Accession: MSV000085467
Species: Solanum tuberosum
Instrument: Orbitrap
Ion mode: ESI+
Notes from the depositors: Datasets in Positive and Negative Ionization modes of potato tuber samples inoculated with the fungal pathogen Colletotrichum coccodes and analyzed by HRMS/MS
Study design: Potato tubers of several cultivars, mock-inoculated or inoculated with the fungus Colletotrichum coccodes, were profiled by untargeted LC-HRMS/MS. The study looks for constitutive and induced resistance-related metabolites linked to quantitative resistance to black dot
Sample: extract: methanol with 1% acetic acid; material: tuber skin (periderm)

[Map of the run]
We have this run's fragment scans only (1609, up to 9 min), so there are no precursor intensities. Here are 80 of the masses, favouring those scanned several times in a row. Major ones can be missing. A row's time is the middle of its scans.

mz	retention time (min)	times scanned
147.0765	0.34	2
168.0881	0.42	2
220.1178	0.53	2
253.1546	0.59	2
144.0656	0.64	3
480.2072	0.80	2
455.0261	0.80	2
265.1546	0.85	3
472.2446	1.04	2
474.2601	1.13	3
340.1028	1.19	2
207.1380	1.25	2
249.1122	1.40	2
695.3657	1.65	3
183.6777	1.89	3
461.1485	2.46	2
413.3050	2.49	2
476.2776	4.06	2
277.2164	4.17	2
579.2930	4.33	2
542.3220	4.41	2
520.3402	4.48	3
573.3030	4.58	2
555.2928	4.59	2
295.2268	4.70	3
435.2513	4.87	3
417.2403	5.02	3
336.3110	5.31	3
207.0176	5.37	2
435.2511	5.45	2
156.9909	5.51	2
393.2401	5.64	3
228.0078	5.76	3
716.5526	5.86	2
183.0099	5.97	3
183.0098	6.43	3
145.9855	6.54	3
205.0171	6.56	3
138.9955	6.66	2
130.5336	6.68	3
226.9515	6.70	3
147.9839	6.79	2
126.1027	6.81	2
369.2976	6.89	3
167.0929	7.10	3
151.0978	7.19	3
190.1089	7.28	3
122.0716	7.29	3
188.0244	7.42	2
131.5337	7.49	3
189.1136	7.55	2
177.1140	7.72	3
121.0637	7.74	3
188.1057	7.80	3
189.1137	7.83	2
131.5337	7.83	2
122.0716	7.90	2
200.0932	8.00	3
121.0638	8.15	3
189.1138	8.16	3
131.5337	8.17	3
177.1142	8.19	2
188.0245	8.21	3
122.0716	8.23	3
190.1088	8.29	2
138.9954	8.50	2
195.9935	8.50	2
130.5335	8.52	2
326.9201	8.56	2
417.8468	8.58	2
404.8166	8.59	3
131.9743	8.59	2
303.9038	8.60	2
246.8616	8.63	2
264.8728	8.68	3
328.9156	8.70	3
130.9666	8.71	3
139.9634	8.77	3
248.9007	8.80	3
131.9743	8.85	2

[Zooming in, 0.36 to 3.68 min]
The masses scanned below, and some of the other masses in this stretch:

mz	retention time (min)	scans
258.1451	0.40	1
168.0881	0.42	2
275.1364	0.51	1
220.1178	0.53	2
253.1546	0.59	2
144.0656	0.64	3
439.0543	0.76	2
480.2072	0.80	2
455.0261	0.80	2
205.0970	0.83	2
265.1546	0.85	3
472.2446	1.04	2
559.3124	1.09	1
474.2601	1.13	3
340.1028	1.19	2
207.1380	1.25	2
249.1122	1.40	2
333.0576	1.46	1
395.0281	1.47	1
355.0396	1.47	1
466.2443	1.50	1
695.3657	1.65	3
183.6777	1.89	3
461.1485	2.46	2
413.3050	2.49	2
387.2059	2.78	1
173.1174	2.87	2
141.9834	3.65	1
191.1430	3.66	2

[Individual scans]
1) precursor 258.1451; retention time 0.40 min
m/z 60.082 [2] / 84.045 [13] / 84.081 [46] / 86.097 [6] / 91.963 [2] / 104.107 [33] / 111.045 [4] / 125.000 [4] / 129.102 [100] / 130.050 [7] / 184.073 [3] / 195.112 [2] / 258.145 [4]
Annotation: Likely formula C11H19N3O4 ([M+H]+, ion C11H20N3O4+). Class: Carboxylic acids and derivatives.
Candidates, with the chance of each:
15% NC(CCC(=O)NC1CCCCNC1=O)C(=O)O as [M+H]+ (in silico)
4% gamma-Glutamyllysine, NCCCCC(NC(=O)CCC(N)C(=O)O)C(=O)O as [M+H-H2O]+
3% 4-amino-5-oxo-5-[(2-oxoazepan-3-yl)amino]pentanoic acid, NC(CCC(=O)O)C(=O)NC1CCCCNC1=O as [M+H]+
78% other
Annotated peaks:
258.145 C11H20N3O4+ (precursor)
130.050 C5H8NO3+
129.102 C6H13N2O+
104.107 C5H14NO+
86.097 C5H12N+
84.081 C5H10N+
84.045 C4H6NO+

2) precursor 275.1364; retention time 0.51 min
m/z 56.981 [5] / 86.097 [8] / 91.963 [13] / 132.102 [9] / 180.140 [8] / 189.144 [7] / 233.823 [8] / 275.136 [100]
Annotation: Composition C13H20N2NaO3+; not identified further. Another ion of the same compound would help confirm this.

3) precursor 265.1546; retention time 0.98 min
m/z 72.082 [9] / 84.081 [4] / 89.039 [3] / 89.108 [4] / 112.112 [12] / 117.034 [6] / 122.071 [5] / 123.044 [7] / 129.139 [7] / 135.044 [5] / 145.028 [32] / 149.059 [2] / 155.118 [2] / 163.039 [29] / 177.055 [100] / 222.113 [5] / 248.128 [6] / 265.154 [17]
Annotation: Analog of Caffeoyl putrescin (NCCCCNC(=O)C=Cc1ccc(O)c(O)c1); mass difference +14.0157, +CH2. Ion C14H21N2O3+, neutral C14H20N2O3. Treat the relationship as a lead only.
Annotated peaks:
265.154 C14H21N2O3+ (precursor)
248.128 C14H18NO3+ (loss of NH3)
177.055 C10H9O3+ (loss of C4H12N2)
163.039 C9H7O3+
149.059 C9H9O2+
145.028 C9H5O2+
135.044 C8H7O2+
117.034 C8H5O+
89.108 C4H13N2+
89.039 C7H5+
84.081 C5H10N+
72.082 C4H10N+

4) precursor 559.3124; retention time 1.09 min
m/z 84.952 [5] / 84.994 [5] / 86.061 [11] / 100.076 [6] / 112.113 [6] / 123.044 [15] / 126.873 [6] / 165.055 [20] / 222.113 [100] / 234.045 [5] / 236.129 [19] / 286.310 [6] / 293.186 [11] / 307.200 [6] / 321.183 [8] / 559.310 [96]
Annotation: Fragments with one fitting formula: 112.113 C7H14N+, 100.076 C5H10NO+, 86.061 C4H8NO+.

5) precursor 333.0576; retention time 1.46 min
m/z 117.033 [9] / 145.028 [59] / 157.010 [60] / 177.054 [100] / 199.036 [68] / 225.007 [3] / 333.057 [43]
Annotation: Likely feruloyl malate, COc1cc(C=CC(=O)OC(CC(=O)O)C(=O)O)ccc1O (C14H14O8, [M+Na]+).
Candidates for C14H14O8 [M+Na]+, with the chance of each:
83% feruloyl malate, COc1cc(C=CC(=O)OC(CC(=O)O)C(=O)O)ccc1O
17% other
Annotated peaks:
333.057 C14H14NaO8+ (precursor)
199.036 C10H8NaO3+
177.054 C10H9O3+ feruloyl acylium
157.010 C4H6NaO5+
145.028 C9H5O2+
117.033 C8H5O+

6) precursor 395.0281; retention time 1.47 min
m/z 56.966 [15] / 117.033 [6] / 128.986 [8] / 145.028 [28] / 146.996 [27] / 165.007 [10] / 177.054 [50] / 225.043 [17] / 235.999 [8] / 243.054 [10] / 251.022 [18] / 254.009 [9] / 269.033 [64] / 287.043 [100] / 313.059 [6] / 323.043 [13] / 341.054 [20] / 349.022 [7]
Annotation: Tentative formulas, best first: C17H16ClN2O3S2+, score 0.11; C16H12ClN2O8+, score 0.10.

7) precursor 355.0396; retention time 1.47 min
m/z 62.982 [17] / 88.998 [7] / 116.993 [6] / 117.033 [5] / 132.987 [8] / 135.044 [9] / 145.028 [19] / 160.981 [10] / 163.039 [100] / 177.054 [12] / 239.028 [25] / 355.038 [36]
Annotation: Appears at about the same time as scan 5, and together they fit one molecule, C14H14O8, as [M+Na]+ there and [M+2Na-H]+ here. Without that clue: Tentative formulas, best first: C12H16N2NaO5S2+, score 0.11.

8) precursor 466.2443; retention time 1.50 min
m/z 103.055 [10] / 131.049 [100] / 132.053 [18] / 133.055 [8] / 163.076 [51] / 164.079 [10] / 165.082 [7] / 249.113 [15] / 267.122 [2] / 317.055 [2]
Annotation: Fragments with one fitting formula: 103.055 C8H7+.

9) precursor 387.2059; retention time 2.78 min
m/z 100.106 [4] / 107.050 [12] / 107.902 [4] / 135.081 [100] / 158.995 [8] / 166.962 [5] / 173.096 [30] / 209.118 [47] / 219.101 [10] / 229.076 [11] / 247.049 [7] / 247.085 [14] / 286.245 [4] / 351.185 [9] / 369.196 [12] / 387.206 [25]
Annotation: Losses from the precursor: H2O to 369.196. Fragments with one fitting formula: 107.050 C7H7O+. Tentative formulas, best first: C17H31N4O4S+, score 0.16.

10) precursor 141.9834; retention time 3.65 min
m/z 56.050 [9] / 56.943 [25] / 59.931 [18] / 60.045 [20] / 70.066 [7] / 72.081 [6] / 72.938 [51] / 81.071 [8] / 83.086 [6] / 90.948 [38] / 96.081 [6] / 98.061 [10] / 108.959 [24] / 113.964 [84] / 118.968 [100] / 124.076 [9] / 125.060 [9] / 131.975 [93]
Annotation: Reads as chromium adduct ion (CrC2H6N2O2+).

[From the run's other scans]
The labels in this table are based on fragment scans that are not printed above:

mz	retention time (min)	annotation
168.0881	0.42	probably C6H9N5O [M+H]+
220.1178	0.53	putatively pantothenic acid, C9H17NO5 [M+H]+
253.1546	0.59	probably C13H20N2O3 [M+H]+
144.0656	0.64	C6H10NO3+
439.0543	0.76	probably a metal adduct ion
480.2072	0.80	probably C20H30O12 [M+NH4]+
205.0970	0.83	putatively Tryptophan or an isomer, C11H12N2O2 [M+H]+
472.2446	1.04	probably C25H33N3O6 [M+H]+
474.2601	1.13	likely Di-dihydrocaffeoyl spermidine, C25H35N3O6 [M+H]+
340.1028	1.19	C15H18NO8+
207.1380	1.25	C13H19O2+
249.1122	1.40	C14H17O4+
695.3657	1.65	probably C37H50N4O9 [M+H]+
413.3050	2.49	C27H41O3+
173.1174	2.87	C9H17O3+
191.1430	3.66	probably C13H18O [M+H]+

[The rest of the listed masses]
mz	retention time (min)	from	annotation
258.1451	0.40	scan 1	probably C11H19N3O4 [M+H]+
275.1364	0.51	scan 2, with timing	probably [M+Na]+ of the molecule that gives 253.1546 (C13H20N2O3)
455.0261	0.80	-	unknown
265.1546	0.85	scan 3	C14H21N2O3+
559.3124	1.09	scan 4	unknown
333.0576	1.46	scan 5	likely feruloyl malate, C14H14O8 [M+Na]+
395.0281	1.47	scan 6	unknown
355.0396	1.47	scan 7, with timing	probably [M+2Na-H]+ of the molecule that gives 333.0576 (likely feruloyl malate)
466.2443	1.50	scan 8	unknown
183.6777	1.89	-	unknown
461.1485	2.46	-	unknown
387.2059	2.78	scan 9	unknown
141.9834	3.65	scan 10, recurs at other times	probably a chromium adduct ion (perhaps background, or a peak's tail)

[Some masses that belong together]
- At 0.59 min, 2 masses probably come from one molecule, C13H20N2O3: 253.1546 [M+H]+ and 275.1364 [M+Na]+.
- At 1.46 min, 2 masses probably come from one molecule, likely feruloyl malate (C14H14O8): 333.0576 [M+Na]+ and 355.0396 [M+2Na-H]+.